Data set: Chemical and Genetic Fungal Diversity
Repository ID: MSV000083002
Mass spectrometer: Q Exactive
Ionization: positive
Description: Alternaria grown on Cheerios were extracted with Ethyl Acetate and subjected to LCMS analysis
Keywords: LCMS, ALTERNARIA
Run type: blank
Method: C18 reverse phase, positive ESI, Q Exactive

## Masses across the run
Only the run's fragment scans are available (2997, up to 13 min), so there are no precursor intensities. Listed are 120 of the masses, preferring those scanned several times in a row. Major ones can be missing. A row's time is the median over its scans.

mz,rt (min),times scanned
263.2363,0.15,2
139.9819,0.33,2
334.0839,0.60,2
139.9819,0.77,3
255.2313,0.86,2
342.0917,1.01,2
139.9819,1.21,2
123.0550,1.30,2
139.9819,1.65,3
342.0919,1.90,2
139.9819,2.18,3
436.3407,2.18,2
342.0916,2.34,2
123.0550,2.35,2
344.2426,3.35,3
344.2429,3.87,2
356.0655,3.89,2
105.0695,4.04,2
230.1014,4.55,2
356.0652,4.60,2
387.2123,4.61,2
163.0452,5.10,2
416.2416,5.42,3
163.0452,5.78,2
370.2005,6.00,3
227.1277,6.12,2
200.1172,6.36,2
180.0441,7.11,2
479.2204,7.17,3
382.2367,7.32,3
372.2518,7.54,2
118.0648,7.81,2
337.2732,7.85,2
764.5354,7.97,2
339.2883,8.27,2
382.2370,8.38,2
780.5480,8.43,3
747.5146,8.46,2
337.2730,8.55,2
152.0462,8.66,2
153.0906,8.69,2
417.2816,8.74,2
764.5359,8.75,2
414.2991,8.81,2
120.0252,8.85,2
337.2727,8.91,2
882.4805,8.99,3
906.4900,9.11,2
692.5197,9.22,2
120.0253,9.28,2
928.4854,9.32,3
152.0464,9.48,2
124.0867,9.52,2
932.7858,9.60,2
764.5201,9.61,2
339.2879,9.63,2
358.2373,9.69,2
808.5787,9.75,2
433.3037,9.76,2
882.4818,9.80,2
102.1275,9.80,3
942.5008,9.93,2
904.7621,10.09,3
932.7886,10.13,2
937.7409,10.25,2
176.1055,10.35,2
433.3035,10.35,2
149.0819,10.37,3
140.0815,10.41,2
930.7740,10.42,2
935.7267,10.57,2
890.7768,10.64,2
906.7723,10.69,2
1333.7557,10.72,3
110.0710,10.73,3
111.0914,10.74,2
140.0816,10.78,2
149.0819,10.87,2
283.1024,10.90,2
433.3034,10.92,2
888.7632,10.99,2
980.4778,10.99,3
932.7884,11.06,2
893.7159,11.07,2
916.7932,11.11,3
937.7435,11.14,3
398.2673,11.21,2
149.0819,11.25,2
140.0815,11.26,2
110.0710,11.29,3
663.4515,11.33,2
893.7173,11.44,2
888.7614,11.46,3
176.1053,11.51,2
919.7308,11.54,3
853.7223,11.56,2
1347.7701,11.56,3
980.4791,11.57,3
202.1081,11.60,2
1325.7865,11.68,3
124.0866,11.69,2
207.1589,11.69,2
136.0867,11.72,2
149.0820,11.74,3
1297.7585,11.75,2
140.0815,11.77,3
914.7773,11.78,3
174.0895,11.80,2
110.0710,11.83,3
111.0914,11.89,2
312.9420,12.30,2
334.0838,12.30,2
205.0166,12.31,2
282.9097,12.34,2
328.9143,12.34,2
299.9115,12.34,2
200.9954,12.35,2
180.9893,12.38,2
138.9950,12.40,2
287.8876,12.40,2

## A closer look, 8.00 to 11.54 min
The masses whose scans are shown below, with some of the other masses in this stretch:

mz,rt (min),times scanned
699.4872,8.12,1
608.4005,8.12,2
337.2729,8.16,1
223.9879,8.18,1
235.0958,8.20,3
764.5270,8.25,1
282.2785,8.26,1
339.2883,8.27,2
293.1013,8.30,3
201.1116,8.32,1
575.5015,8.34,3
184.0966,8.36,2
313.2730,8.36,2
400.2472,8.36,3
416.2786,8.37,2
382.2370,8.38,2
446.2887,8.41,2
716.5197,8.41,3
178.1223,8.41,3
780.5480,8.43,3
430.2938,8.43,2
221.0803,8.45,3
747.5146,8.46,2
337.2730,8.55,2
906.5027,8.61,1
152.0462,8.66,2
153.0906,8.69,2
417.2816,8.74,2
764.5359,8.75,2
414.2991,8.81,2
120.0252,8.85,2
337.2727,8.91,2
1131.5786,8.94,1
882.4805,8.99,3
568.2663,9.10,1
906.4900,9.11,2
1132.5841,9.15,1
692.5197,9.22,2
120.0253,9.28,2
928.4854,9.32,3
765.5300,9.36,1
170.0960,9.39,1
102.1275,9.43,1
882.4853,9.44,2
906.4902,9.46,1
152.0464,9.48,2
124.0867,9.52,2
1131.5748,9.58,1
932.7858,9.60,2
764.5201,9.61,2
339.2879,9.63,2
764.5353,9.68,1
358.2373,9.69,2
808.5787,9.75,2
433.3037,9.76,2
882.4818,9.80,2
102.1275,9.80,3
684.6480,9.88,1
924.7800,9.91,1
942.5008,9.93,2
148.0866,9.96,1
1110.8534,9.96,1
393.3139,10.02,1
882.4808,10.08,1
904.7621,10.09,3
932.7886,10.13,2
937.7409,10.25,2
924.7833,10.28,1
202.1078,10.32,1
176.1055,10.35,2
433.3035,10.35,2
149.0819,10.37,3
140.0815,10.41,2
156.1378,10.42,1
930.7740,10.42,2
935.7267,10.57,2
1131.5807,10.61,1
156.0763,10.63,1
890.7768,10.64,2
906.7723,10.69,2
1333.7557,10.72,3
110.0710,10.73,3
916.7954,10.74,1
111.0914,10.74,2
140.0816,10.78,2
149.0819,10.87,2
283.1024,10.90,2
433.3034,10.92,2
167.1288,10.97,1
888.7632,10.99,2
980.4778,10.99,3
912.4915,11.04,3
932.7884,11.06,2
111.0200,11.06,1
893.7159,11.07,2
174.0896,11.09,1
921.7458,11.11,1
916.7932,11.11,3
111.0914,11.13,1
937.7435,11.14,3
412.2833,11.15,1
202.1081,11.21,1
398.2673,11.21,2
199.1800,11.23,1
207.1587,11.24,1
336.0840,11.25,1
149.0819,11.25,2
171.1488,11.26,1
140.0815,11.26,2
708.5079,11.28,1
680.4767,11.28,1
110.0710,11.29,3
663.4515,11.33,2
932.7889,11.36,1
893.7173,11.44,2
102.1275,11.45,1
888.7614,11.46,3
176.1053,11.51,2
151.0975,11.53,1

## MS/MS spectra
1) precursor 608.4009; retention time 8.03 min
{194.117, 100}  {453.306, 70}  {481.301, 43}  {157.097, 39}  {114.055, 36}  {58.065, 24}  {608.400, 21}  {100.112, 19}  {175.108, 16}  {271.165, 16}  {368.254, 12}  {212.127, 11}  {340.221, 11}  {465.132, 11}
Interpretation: Ion C31H54N5O7+, likely [M+H]+ of C31H53N5O7; structure open. Class: Peptidomimetics.
Structure candidates for C31H53N5O7 [M+H]+, most likely first: 0.07 CCC(C)C1NC(=O)C2CCCN2C(=O)C(C(C)CC)OC(=O)CCNC(=O)C(C)N(C)C(=O)C(C(C)CC)N(C)C1=O; 0.06 CCC(C)C1N=C(O)C2CCCN2C(=O)C(CC(C)C)OC(=O)CCN=C(O)C(C)N(C)C(=O)C(C(C)CC)N(C)C1=O; 0.87 other
Assigned peaks: 58.065 C3H8N+; 100.112 C6H14N+; 114.055 C5H8NO2+; 157.097 C7H13N2O2+; 175.108 C7H15N2O3+; 194.117 C11H16NO2+; 212.127 C11H18NO3+; 271.165 C13H23N2O4+; 340.221 C17H30N3O4+; 368.254 C19H34N3O4+; 453.306 C23H41N4O5+; 481.301 C24H41N4O6+; 608.400 C31H54N5O7+ (precursor)

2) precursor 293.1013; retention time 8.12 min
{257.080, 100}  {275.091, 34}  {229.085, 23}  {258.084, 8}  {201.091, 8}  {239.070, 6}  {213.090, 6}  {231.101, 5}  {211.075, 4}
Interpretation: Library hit: Altenuene; C15H16O6; [M+H]+; COc1cc(O)c2c(c1)C1=CC(O)C(O)CC1(C)OC2=O. Belongs to Organoheterocyclic compounds / Benzopyrans.
Assigned peaks: 201.091 C13H13O2+; 211.075 C14H11O2+; 213.090 C14H13O2+; 229.085 C14H13O3+; 231.101 C14H15O3+; 239.070 C15H11O3+; 257.080 C15H13O4+; 275.091 C15H15O5+

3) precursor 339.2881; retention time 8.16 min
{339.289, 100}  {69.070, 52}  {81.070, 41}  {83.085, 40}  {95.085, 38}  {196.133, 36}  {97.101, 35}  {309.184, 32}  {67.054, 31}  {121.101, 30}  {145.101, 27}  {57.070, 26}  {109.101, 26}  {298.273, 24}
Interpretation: The ion is C21H39O3+. Class: Glycerolipids.
Assigned peaks: 57.070 C4H9+; 67.054 C5H7+; 69.070 C5H9+; 81.070 C6H9+; 83.085 C6H11+; 95.085 C7H11+; 97.101 C7H13+; 109.101 C8H13+; 121.101 C9H13+; 145.101 C11H13+; 339.289 C21H39O3+ (precursor)

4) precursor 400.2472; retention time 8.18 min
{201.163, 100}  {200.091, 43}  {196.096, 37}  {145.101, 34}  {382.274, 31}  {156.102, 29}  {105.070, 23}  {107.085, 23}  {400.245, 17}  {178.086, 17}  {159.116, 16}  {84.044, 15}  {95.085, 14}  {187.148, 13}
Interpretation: Ion C24H34NO4+, likely [M+H]+ of C24H33NO4; structure open.
Structure candidates for C24H33NO4 [M+H]+, most likely first: 0.17 CC=CC=CC1C=CC2CC(C)CCC2C1(C)C(=O)C1C(=O)NC(C(C)O)C1=O; 0.07 CC=CC=CC1C=CC2CC(C)CCC2C1(C)C(=O)C1=C(O)C(CO)N(C)C1=O (in silico); 0.76 other
Assigned peaks: 84.044 C4H6NO+; 95.085 C7H11+; 105.070 C8H9+; 107.085 C8H11+; 145.101 C11H13+; 156.102 C8H14NO2+; 159.116 C12H15+; 178.086 C10H12NO2+; 187.148 C14H19+; 196.096 C10H14NO3+; 200.091 C9H14NO4+; 201.163 C15H21+; 400.245 C24H34NO4+ (precursor)

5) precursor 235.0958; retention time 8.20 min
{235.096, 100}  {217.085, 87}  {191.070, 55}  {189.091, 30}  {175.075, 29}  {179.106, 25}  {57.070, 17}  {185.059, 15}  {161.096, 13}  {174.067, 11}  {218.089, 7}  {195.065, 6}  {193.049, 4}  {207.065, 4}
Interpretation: Ion C13H15O4+, likely [M+H]+ of C13H14O4; structure open.
Assigned peaks: 57.070 C4H9+; 161.096 C11H13O+; 174.067 C11H10O2+•; 175.075 C11H11O2+; 179.106 C11H15O2+; 185.059 C12H9O2+; 189.091 C12H13O2+; 191.070 C11H11O3+; 193.049 C10H9O4+; 195.065 C10H11O4+; 207.065 C11H11O4+; 217.085 C13H13O3+; 235.096 C13H15O4+ (precursor)

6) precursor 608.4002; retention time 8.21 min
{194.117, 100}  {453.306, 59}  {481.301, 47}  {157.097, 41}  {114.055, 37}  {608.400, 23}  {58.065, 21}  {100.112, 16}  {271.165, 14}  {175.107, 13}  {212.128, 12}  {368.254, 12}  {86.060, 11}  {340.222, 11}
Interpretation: Ion C31H54N5O7+, likely [M+H]+ of C31H53N5O7; structure open. Class: Peptidomimetics.
Structure candidates for C31H53N5O7 [M+H]+, most likely first: 0.07 CCC(C)C1NC(=O)C2CCCN2C(=O)C(C(C)CC)OC(=O)CCNC(=O)C(C)N(C)C(=O)C(C(C)CC)N(C)C1=O; 0.06 CCC(C)C1N=C(O)C2CCCN2C(=O)C(CC(C)C)OC(=O)CCN=C(O)C(C)N(C)C(=O)C(C(C)CC)N(C)C1=O; 0.87 other
Assigned peaks: 58.065 C3H8N+; 86.060 C4H8NO+; 100.112 C6H14N+; 114.055 C5H8NO2+; 157.097 C7H13N2O2+; 175.107 C7H15N2O3+; 194.117 C11H16NO2+; 212.128 C11H18NO3+; 271.165 C13H23N2O4+; 340.222 C17H30N3O4+; 368.254 C19H34N3O4+; 453.306 C23H41N4O5+; 481.301 C24H41N4O6+; 608.400 C31H54N5O7+ (precursor)

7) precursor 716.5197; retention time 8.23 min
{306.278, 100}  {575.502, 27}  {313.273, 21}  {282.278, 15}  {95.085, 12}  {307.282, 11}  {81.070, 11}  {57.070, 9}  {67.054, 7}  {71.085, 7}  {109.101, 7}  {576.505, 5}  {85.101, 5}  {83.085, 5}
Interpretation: Lipid PE 34:2 (C39H74NO8P, [M+H]+); chains and positions are not fixed.
Assigned peaks: 57.070 C4H9+; 67.054 C5H7+; 71.085 C5H11+; 81.070 C6H9+; 83.085 C6H11+; 85.101 C6H13+; 95.085 C7H11+; 109.101 C8H13+; 282.278 C18H36NO+; 306.278 C20H36NO+; 313.273 C19H37O3+; 575.502 C37H67O4+

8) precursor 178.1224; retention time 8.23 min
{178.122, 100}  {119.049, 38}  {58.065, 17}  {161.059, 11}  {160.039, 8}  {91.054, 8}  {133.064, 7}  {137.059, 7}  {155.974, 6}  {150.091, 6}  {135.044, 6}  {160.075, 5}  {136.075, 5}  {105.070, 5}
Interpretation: The ion is C11H16NO+.
Structure candidates for C11H16NO [M]+, most likely first: 0.25 (2-formylphenyl)methyl-trimethylazanium, C[N+](C)(C)Cc1ccccc1C=O; 0.04 trimethyl(phenacyl)azanium, C[N+](C)(C)CC(=O)c1ccccc1; 0.03 (3-formylphenyl)methyl-trimethylazanium, C[N+](C)(C)Cc1cccc(C=O)c1; 0.68 other
Assigned peaks: 58.065 C3H8N+; 91.054 C7H7+; 105.070 C8H9+; 119.049 C8H7O+; 133.064 C9H9O+; 136.075 C8H10NO+; 150.091 C9H12NO+; 178.122 C11H16NO+ (precursor)

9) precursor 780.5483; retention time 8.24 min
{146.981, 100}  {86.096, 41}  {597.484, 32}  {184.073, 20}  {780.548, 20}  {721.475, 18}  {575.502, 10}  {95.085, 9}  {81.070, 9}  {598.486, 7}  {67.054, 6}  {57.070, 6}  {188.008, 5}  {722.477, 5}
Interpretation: Ion C42H80NNaO8P+, likely [M+Na]+ of C42H80NO8P; structure open. Class: Glycerophospholipids.
Assigned peaks: 57.070 C4H9+; 67.054 C5H7+; 81.070 C6H9+; 86.096 C5H12N+; 95.085 C7H11+; 146.981 C2H5NaO4P+; 188.008 C4H8NNaO4P+; 575.502 C37H67O4+; 721.475 C39H71NaO8P+; 780.548 C42H80NNaO8P+ (precursor)

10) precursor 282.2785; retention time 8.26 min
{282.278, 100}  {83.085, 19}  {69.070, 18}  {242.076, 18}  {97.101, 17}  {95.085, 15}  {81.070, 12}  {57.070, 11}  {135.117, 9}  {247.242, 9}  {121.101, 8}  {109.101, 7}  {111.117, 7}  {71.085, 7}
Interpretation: The ion is C18H36NO+. Class: Fatty Acyls.
Assigned peaks: 57.070 C4H9+; 69.070 C5H9+; 71.085 C5H11+; 81.070 C6H9+; 83.085 C6H11+; 95.085 C7H11+; 97.101 C7H13+; 109.101 C8H13+; 111.117 C8H15+; 121.101 C9H13+; 135.117 C10H15+; 247.242 C18H31+; 282.278 C18H36NO+ (precursor)

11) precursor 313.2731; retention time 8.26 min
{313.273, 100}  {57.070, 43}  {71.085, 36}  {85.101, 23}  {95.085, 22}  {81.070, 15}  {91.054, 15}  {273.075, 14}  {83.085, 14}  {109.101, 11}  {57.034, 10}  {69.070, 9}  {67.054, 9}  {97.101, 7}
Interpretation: The ion is C19H37O3+. Class: Glycerolipids.
Assigned peaks: 57.034 C3H5O+; 57.070 C4H9+; 67.054 C5H7+; 69.070 C5H9+; 71.085 C5H11+; 81.070 C6H9+; 83.085 C6H11+; 85.101 C6H13+; 91.054 C7H7+; 95.085 C7H11+; 97.101 C7H13+; 109.101 C8H13+; 313.273 C19H37O3+ (precursor)

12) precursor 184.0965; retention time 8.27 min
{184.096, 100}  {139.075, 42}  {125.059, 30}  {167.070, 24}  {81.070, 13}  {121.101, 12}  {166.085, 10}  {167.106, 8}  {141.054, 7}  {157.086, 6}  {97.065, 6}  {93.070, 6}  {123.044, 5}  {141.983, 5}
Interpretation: The ion is C9H14NO3+.
Assigned peaks: 81.070 C6H9+; 93.070 C7H9+; 97.065 C6H9O+; 123.044 C7H7O2+; 125.059 C7H9O2+; 139.075 C8H11O2+; 141.054 C7H9O3+; 157.086 C8H13O3+; 166.085 C9H12NO2+; 167.070 C9H11O3+; 184.096 C9H14NO3+ (precursor)

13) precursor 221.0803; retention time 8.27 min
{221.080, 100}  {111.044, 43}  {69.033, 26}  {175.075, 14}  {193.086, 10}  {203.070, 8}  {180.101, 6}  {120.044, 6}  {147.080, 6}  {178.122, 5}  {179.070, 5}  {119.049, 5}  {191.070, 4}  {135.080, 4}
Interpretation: The ion is C12H13O4+. May be an in-source fragment.
Assigned peaks: 69.033 C4H5O+; 111.044 C6H7O2+; 119.049 C8H7O+; 135.080 C9H11O+; 147.080 C10H11O+; 175.075 C11H11O2+; 179.070 C10H11O3+; 191.070 C11H11O3+; 193.086 C11H13O3+; 203.070 C12H11O3+; 221.080 C12H13O4+ (precursor)

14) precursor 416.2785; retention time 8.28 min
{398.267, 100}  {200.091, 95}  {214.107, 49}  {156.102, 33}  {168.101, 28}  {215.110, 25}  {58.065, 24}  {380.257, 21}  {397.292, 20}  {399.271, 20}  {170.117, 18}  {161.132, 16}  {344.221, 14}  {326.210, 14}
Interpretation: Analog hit: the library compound | CCC(C)c1c(O)c(C(=O)C2C3C(C)CC(C)CC3C=CC2C2(C)OC2C)c(O)n1C | [M+H]+ | delta -14.0157 | -CH2. That gives C25H37NO4 ([M+H]+). The formula is firmer than the structure.
Assigned peaks: 156.102 C8H14NO2+; 161.132 C12H17+; 168.101 C9H14NO2+; 170.117 C9H16NO2+; 200.091 C9H14NO4+; 214.107 C10H16NO4+; 326.210 C21H28NO2+; 344.221 C21H30NO3+; 380.257 C25H34NO2+; 398.267 C25H36NO3+

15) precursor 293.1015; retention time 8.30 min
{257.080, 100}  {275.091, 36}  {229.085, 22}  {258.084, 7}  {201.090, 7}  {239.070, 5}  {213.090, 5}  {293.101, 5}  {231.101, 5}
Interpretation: C15H16O6, seen as [M+H]+. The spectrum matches Altenuene, COc1cc(O)c2c(c1)C1=CC(O)C(O)CC1(C)OC2=O (MSI level 2). Class: Benzopyrans.
Assigned peaks: 201.090 C13H13O2+; 213.090 C14H13O2+; 229.085 C14H13O3+; 231.101 C14H15O3+; 239.070 C15H11O3+; 257.080 C15H13O4+; 275.091 C15H15O5+; 293.101 C15H17O6+ (precursor)

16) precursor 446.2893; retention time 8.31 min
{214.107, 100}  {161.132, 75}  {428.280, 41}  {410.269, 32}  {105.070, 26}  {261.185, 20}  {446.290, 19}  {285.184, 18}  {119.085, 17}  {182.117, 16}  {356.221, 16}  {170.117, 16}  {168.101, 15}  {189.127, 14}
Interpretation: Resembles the [M+H]+ spectrum of a known compound (CCC(C)c1c(O)c(C(=O)C2C3C(C)CC(C)CC3C=CC2C2(C)OC2C)c(O)n1C, m/z 430.2952); the precursor differs by +O. So [M+H]+ of C26H39NO5. Treat the relationship as a lead only.
Assigned peaks: 105.070 C8H9+; 119.085 C9H11+; 161.132 C12H17+; 168.101 C9H14NO2+; 170.117 C9H16NO2+; 182.117 C10H16NO2+; 189.127 C13H17O+; 214.107 C10H16NO4+; 261.185 C17H25O2+; 285.184 C19H25O2+; 356.221 C22H30NO3+; 410.269 C26H36NO3+; 428.280 C26H38NO4+; 446.290 C26H40NO5+ (precursor)

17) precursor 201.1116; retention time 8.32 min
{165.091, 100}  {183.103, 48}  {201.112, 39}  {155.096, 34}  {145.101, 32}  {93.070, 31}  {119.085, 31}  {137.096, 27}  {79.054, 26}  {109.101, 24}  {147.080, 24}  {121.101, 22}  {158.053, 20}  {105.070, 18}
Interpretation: The ion is C10H17O4+.
Structure candidates for C10H16O4 [M+H]+, most likely first: 0.04 CC1(O)CCC2C(CO)C(=O)OCC21; 0.04 4-(2,2-dimethyl-5-oxooxolan-3-yl)butanoic acid, CC1(C)OC(=O)CC1CCCC(=O)O; 0.92 other
Assigned peaks: 79.054 C6H7+; 93.070 C7H9+; 105.070 C8H9+; 109.101 C8H13+; 119.085 C9H11+; 121.101 C9H13+; 137.096 C9H13O+; 147.080 C10H11O+; 165.091 C10H13O2+; 201.112 C10H17O4+ (precursor)

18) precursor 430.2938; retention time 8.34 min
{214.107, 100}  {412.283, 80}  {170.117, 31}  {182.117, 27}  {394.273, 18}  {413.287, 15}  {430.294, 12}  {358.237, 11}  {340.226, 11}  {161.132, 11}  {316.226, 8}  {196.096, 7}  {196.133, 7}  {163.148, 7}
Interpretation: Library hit: CCC(C)c1c(O)c(C(=O)C2C3C(C)CC(C)CC3C=CC2C2(C)OC2C)c(O)n1C; C26H39NO4; [M+H]+. Stereochemistry is not determined.
Assigned peaks: 161.132 C12H17+; 163.148 C12H19+; 170.117 C9H16NO2+; 182.117 C10H16NO2+; 196.096 C10H14NO3+; 196.133 C11H18NO2+; 214.107 C10H16NO4+; 316.226 C20H30NO2+; 340.226 C22H30NO2+; 358.237 C22H32NO3+; 394.273 C26H36NO2+; 412.283 C26H38NO3+; 430.294 C26H40NO4+ (precursor)

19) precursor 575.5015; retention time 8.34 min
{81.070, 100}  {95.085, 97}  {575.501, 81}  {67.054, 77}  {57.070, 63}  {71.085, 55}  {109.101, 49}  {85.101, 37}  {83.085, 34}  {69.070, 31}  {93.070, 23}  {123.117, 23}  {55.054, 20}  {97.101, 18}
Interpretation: The ion is C37H67O4+. Class: Glycerolipids.
Assigned peaks: 55.054 C4H7+; 57.070 C4H9+; 67.054 C5H7+; 69.070 C5H9+; 71.085 C5H11+; 81.070 C6H9+; 83.085 C6H11+; 85.101 C6H13+; 93.070 C7H9+; 95.085 C7H11+; 97.101 C7H13+; 109.101 C8H13+; 123.117 C9H15+; 575.501 C37H67O4+ (precursor)

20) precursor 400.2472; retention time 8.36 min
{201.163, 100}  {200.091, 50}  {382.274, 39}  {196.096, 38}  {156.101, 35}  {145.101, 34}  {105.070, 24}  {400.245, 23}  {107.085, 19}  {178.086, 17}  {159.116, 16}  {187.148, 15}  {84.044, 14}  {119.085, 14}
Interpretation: Ion C24H34NO4+, likely [M+H]+ of C24H33NO4; structure open.
Structure candidates for C24H33NO4 [M+H]+, most likely first: 0.17 CC=CC=CC1C=CC2CC(C)CCC2C1(C)C(=O)C1C(=O)NC(C(C)O)C1=O; 0.07 CC=CC=CC1C=CC2CC(C)CCC2C1(C)C(=O)C1=C(O)C(CO)N(C)C1=O (in silico); 0.76 other
Assigned peaks: 84.044 C4H6NO+; 105.070 C8H9+; 107.085 C8H11+; 119.085 C9H11+; 145.101 C11H13+; 156.101 C8H14NO2+; 159.116 C12H15+; 178.086 C10H12NO2+; 187.148 C14H19+; 196.096 C10H14NO3+; 200.091 C9H14NO4+; 201.163 C15H21+; 400.245 C24H34NO4+ (precursor)

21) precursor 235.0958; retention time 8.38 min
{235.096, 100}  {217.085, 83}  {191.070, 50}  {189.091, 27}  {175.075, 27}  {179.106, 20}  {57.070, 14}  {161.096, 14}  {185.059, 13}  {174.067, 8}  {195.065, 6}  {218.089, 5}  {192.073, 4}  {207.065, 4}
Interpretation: Ion C13H15O4+, likely [M+H]+ of C13H14O4; structure open.
Assigned peaks: 57.070 C4H9+; 161.096 C11H13O+; 175.075 C11H11O2+; 179.106 C11H15O2+; 185.059 C12H9O2+; 189.091 C12H13O2+; 191.070 C11H11O3+; 195.065 C10H11O4+; 207.065 C11H11O4+; 217.085 C13H13O3+; 235.096 C13H15O4+ (precursor)

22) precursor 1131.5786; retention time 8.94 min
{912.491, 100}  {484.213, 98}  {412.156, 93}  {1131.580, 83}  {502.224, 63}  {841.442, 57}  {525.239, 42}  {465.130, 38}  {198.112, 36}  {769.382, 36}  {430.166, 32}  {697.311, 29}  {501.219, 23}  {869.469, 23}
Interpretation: Formula: undetermined. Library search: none.

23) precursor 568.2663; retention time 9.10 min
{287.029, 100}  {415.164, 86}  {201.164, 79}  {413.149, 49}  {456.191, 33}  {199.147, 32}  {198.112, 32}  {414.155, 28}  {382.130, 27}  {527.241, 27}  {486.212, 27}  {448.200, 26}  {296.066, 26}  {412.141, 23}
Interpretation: Formula: undetermined. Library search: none.

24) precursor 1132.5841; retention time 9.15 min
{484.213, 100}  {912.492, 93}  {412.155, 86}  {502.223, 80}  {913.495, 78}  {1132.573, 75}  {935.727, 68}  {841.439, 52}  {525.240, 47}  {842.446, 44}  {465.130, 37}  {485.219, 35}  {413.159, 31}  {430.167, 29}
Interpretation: Formula: undetermined. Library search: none.

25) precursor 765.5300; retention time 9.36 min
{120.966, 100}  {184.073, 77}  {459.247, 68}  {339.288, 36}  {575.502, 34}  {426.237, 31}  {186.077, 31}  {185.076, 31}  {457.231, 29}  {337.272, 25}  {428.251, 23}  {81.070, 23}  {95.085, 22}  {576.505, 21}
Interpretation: Small ions: 95.085 C7H11+, 81.070 C6H9+. Formula: undetermined. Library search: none.

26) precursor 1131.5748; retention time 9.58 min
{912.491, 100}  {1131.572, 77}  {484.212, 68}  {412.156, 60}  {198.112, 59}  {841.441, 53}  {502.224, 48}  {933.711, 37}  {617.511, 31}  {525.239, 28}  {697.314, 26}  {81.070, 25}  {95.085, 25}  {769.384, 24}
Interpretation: Small ions: 95.085 C7H11+, 81.070 C6H9+. Formula: undetermined. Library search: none.

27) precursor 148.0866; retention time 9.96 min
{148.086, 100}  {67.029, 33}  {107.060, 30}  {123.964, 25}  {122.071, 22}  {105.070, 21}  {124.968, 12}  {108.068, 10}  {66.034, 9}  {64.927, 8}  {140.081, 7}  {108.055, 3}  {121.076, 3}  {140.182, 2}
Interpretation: Tentative composition C8H10N3+.
Assigned peaks: 66.034 C4H4N+; 67.029 C3H3N2+; 107.060 C6H7N2+; 108.055 C5H6N3+; 108.068 C6H8N2+•; 121.076 C7H9N2+; 122.071 C6H8N3+; 148.086 C8H10N3+ (precursor)

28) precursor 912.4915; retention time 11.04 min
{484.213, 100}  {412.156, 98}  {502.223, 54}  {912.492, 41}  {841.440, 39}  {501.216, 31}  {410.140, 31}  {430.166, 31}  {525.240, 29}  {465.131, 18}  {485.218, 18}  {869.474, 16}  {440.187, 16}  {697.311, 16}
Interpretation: Formula: undetermined. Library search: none.

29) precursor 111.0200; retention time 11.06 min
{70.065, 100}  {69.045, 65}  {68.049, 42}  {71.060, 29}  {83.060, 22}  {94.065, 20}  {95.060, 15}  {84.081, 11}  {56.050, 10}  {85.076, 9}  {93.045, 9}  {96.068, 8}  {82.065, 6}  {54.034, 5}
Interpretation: Formula: undetermined. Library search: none.

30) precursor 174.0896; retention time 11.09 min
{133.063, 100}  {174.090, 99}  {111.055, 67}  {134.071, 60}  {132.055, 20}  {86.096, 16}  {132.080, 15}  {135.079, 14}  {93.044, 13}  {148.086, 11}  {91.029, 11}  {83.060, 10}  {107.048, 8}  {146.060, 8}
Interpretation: Losses from the precursor: C2H2O to 132.080. Small ions: 134.071 C7H8N3+, 132.080 C9H10N+, 132.055 C7H6N3+, 86.096 C5H12N+. Formula: undetermined. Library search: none.

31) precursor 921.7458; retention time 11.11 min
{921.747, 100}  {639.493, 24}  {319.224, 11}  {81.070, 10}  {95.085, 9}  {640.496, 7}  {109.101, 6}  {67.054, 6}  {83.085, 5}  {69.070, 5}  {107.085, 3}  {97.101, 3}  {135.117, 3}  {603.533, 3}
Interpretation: Tentative composition C57H102NaO7+.
Assigned peaks: 67.054 C5H7+; 69.070 C5H9+; 81.070 C6H9+; 83.085 C6H11+; 95.085 C7H11+; 97.101 C7H13+; 107.085 C8H11+; 109.101 C8H13+; 135.117 C10H15+; 319.224 C18H32NaO3+; 639.493 C39H68NaO5+; 921.747 C57H102NaO7+ (precursor)

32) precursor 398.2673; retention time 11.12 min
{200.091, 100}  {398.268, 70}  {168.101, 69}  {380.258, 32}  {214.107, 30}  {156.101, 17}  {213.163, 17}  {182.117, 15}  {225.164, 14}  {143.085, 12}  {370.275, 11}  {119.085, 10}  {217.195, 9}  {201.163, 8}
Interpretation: Tentative composition C25H36NO3+.
Structure candidates, most likely first: 0.14 CC1CC(C)C2C(C=CC(C3(C)OC3C)C2C(=O)C2=C(O)C(C(C)C)N(C)C2=O)C1 as [M+H-H2O]+; 0.04 CC=C(C)C1C(C)=CC2C=CCC(C)C2C1C(O)=C1C(=O)C(C(C)C)N(C)C1=O as [M+H]+ (in silico); 0.82 other
Assigned peaks: 119.085 C9H11+; 143.085 C11H11+; 156.101 C8H14NO2+; 168.101 C9H14NO2+; 182.117 C10H16NO2+; 201.163 C15H21+; 213.163 C16H21+; 217.195 C16H25+; 225.164 C17H21+; 380.258 C25H34NO2+; 398.268 C25H36NO3+ (precursor)

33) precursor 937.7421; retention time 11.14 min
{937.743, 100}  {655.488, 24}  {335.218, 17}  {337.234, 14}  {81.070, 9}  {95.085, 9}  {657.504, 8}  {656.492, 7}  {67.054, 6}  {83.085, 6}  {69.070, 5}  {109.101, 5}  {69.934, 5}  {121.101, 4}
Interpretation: Tentative composition C57H102NaO8+.
Assigned peaks: 67.054 C5H7+; 69.070 C5H9+; 81.070 C6H9+; 83.085 C6H11+; 95.085 C7H11+; 109.101 C8H13+; 121.101 C9H13+; 335.218 C18H32NaO4+; 337.234 C18H34NaO4+; 655.488 C39H68NaO6+; 657.504 C39H70NaO6+; 937.743 C57H102NaO8+ (precursor)

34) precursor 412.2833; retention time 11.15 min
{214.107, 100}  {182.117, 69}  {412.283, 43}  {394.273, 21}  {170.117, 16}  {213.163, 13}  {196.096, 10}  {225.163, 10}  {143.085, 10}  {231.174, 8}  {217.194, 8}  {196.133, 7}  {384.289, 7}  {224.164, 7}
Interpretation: The ion is C26H38NO3+. Class: Prenol lipids.
Assigned peaks: 143.085 C11H11+; 170.117 C9H16NO2+; 182.117 C10H16NO2+; 196.096 C10H14NO3+; 196.133 C11H18NO2+; 213.163 C16H21+; 217.194 C16H25+; 224.164 C13H22NO2+; 225.163 C17H21+; 231.174 C16H23O+; 384.289 C25H38NO2+; 394.273 C26H36NO2+; 412.283 C26H38NO3+ (precursor)

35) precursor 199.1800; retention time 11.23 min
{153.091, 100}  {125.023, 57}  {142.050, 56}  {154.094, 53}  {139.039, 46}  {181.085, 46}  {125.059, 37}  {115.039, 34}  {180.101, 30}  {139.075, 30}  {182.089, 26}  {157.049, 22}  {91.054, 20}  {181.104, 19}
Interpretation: Tentative composition C11H23N2O+. This ion alone may not settle the call. Some main peaks are unassigned, so the spectrum may be mixed.

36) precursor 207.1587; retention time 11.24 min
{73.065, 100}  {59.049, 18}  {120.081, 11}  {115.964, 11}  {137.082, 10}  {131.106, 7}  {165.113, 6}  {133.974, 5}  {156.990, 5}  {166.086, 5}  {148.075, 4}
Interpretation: Candidate ion formulas, none certain: C10H23O4+, score 0.50. Top candidate: [M+H]+ of C10H22O4. Assuming C10H23O4+: fragment formulas: 131.106 C7H15O2+, 73.065 C4H9O+, 59.049 C3H7O+. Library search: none.

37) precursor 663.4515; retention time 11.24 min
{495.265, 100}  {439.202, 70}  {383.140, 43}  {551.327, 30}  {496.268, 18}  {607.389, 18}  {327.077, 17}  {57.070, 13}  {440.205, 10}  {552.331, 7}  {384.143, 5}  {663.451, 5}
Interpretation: [M+H]+, C42H63O4P, CC(C)(C)c1ccc(OP(=O)(Oc2ccc(C(C)(C)C)cc2C(C)(C)C)Oc2ccc(C(C)(C)C)cc2C(C)(C)C)c(C(C)(C)C)c1, Tris(2,4-di-tert-butylphenyl)phosphate [level 2]. Belongs to Organic phosphoric acids and derivatives.
Assigned peaks: 327.077 C18H16O4P+; 383.140 C22H24O4P+; 439.202 C26H32O4P+; 495.265 C30H40O4P+; 551.327 C34H48O4P+; 607.389 C38H56O4P+; 663.451 C42H64O4P+ (precursor)

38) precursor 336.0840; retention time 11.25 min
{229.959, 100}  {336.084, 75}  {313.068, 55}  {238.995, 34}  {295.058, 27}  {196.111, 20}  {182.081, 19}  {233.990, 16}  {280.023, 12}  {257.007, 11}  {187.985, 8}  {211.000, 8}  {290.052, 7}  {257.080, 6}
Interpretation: Losses from the precursor: C4H8 to 280.023. Formula: undetermined. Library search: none.

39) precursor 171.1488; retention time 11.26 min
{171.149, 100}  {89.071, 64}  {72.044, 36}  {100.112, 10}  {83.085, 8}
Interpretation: Ion C9H19N2O+, likely [M+H]+ of C9H18N2O; structure open.
Structure candidates for C9H18N2O [M+H]+, most likely first: 0.28 3-Cyclohexyl-1,1-dimethylurea, CN(C)C(=O)NC1CCCCC1; 0.72 other
Assigned peaks: 72.044 C3H6NO+; 83.085 C6H11+; 89.071 C3H9N2O+; 100.112 C6H14N+; 171.149 C9H19N2O+ (precursor)

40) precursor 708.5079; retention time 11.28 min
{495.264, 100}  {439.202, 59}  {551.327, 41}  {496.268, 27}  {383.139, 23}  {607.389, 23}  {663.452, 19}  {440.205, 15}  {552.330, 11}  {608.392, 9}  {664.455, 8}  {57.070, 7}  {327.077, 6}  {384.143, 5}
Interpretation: Losses from the precursor: C2H7N to 663.452. Small ions: 57.070 C4H9+. Candidate ion formulas, none certain: C46H66N3O3+, score 0.32. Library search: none.

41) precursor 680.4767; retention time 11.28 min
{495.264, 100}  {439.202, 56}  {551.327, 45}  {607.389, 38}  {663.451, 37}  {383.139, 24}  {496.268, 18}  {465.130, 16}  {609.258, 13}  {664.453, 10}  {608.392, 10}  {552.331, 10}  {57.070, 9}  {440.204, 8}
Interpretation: Comes out with scan 37, and together they fit one molecule, C42H63O4P, as [M+H]+ there and [M+NH4]+ here. Likely Tris(2,4-di-tert-butylphenyl)phosphate, CC(C)(C)c1ccc(OP(=O)(Oc2ccc(C(C)(C)C)cc2C(C)(C)C)Oc2ccc(C(C)(C)C)cc2C(C)(C)C)c(C(C)(C)C)c1 (C42H63O4P, [M+NH4]+). Class: Organic phosphoric acids and derivatives.
Structure candidates for C42H63O4P [M+NH4]+, most likely first: 0.86 Tris(2,4-di-tert-butylphenyl)phosphate, CC(C)(C)c1ccc(OP(=O)(Oc2ccc(C(C)(C)C)cc2C(C)(C)C)Oc2ccc(C(C)(C)C)cc2C(C)(C)C)c(C(C)(C)C)c1; 0.14 other
Assigned peaks: 57.070 C4H9+; 383.139 C22H24O4P+; 439.202 C26H32O4P+; 495.264 C30H40O4P+; 551.327 C34H48O4P+; 607.389 C38H56O4P+; 663.451 C42H64O4P+

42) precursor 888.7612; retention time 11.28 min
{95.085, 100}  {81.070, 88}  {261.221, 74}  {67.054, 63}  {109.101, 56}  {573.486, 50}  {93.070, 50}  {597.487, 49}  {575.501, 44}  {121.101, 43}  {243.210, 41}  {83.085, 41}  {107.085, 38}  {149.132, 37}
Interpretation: Tentative composition C55H102NO7+.
Assigned peaks: 67.054 C5H7+; 81.070 C6H9+; 83.085 C6H11+; 93.070 C7H9+; 95.085 C7H11+; 107.085 C8H11+; 109.101 C8H13+; 121.101 C9H13+; 149.132 C11H17+; 243.210 C18H27+; 261.221 C18H29O+; 573.486 C37H65O4+; 575.501 C37H67O4+

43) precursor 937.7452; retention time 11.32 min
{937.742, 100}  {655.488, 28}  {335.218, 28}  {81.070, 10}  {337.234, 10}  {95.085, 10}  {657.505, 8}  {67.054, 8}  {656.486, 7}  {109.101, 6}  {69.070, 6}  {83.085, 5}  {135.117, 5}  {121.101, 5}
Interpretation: Tentative composition C57H102NaO8+.
Assigned peaks: 67.054 C5H7+; 69.070 C5H9+; 81.070 C6H9+; 83.085 C6H11+; 95.085 C7H11+; 109.101 C8H13+; 121.101 C9H13+; 135.117 C10H15+; 335.218 C18H32NaO4+; 337.234 C18H34NaO4+; 655.488 C39H68NaO6+; 937.742 C57H102NaO8+ (precursor)

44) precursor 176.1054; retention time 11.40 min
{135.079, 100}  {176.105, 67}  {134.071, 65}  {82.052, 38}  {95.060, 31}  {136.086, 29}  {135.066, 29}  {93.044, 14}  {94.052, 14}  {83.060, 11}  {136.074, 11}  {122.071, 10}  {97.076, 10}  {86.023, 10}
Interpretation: Small ions: 136.086 C7H10N3+, 135.066 C6H7N4+, 134.071 C7H8N3+, 122.071 C6H8N3+. Formula: undetermined. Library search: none.

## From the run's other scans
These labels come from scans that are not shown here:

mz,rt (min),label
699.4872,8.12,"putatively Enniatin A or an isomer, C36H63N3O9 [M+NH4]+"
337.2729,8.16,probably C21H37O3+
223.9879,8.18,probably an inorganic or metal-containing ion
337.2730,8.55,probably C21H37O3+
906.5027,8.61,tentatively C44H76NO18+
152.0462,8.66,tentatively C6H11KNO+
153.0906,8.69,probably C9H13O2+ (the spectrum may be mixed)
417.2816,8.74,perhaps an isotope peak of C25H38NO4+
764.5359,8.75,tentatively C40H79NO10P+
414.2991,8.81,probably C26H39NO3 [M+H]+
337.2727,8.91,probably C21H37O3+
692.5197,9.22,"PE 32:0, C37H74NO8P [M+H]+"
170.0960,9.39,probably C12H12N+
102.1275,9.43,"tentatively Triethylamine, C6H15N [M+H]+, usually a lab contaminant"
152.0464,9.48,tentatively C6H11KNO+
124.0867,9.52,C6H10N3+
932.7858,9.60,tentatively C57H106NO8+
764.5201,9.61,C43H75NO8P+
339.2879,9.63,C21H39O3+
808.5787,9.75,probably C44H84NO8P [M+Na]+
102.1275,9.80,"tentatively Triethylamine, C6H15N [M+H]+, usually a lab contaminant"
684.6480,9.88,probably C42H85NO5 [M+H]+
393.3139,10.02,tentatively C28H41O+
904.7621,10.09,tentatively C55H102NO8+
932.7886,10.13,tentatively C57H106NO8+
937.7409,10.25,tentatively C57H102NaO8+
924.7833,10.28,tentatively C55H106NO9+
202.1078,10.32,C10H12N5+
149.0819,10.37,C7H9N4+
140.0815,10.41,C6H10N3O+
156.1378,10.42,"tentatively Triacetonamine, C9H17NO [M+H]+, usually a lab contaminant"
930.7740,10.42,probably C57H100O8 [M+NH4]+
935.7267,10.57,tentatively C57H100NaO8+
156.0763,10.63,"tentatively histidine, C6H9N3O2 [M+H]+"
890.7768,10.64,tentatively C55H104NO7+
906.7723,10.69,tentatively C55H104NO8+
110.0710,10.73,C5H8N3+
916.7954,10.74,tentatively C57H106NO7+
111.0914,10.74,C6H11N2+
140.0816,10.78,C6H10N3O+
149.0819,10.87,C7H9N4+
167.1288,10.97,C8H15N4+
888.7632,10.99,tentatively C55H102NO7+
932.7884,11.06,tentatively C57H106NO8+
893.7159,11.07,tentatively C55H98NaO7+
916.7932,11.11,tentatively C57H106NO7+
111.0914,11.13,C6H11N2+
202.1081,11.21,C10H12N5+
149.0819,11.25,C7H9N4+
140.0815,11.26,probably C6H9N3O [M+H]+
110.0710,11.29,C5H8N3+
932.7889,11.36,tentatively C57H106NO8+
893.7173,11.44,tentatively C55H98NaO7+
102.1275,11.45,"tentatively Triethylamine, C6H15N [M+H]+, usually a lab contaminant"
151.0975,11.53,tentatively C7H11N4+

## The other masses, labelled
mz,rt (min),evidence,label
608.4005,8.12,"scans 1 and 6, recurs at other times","probably C31H53N5O7 [M+H]+ (perhaps background, or a peak's tail)"
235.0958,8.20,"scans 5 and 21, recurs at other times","probably C13H14O4 [M+H]+ (perhaps background, or a peak's tail)"
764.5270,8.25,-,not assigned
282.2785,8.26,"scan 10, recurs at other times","C18H36NO+ (perhaps background, or a peak's tail)"
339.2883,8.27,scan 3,C21H39O3+
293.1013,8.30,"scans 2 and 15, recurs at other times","putatively Altenuene, C15H16O6 [M+H]+ (perhaps background, or a peak's tail)"
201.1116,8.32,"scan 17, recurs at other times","C10H17O4+ (perhaps background, or a peak's tail)"
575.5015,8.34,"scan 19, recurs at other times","C37H67O4+ (perhaps background, or a peak's tail)"
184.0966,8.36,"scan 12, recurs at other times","C9H14NO3+ (perhaps background, or a peak's tail)"
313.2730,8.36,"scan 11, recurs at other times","C19H37O3+ (perhaps background, or a peak's tail)"
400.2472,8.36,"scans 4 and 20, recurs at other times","probably C24H33NO4 [M+H]+ (perhaps background, or a peak's tail)"
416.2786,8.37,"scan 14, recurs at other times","probably C25H37NO4 [M+H]+ (perhaps background, or a peak's tail)"
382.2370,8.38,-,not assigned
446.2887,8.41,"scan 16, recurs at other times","probably C26H39NO5 [M+H]+ (perhaps background, or a peak's tail)"
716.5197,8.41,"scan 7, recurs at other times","PE 34:2, C39H74NO8P [M+H]+ (perhaps background, or a peak's tail)"
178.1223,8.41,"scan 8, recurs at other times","C11H16NO+ (perhaps background, or a peak's tail)"
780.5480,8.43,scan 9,probably C42H80NO8P [M+Na]+
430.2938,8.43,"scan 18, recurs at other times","putatively CCC(C)c1c(O)c(C(=O)C2C3C(C)CC(C)CC3C=CC2C2(C)OC2C)c(O)n1C, C26H39NO4 [M+H]+ (perhaps background, or a peak's tail)"
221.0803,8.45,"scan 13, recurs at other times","C12H13O4+ (perhaps background, or a peak's tail)"
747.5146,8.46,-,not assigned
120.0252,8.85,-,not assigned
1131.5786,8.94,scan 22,not assigned
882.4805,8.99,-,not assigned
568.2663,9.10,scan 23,not assigned
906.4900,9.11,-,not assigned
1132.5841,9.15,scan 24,not assigned
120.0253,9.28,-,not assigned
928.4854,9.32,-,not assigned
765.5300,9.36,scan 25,not assigned
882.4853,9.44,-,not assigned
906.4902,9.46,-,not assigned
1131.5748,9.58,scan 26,not assigned
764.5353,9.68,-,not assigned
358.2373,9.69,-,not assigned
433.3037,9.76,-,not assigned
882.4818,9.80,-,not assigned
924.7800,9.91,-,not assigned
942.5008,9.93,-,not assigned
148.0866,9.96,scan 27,tentatively C8H10N3+
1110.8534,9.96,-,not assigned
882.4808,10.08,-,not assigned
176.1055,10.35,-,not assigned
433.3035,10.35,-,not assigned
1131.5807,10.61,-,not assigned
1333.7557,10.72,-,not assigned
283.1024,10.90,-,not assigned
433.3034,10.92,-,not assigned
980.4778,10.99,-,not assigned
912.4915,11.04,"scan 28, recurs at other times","not assigned (perhaps background, or a peak's tail)"
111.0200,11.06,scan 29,not assigned
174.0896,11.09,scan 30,not assigned
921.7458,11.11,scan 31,tentatively C57H102NaO7+
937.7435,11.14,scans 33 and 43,tentatively C57H102NaO8+
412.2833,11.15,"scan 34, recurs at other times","C26H38NO3+ (perhaps background, or a peak's tail)"
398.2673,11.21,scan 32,tentatively C25H36NO3+
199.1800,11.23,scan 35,tentatively C11H23N2O+ (the spectrum may be mixed)
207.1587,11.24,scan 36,not assigned
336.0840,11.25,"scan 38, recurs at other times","not assigned (perhaps background, or a peak's tail)"
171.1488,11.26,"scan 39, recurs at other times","probably C9H18N2O [M+H]+ (perhaps background, or a peak's tail)"
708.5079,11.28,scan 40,not assigned
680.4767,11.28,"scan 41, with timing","probably [M+NH4]+ of the molecule that gives 663.4515 (putatively Tris(2,4-di-tert-butylphenyl)phosphate), usually a lab contaminant"
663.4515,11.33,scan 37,"putatively Tris(2,4-di-tert-butylphenyl)phosphate, C42H63O4P [M+H]+, usually a lab contaminant"
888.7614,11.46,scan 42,tentatively C55H102NO7+
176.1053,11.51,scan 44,not assigned

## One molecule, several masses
- At 11.33 min, 2 masses probably come from one molecule, putatively Tris(2,4-di-tert-butylphenyl)phosphate (C42H63O4P), usually a lab contaminant: 663.4515 [M+H]+ and 680.4767 [M+NH4]+.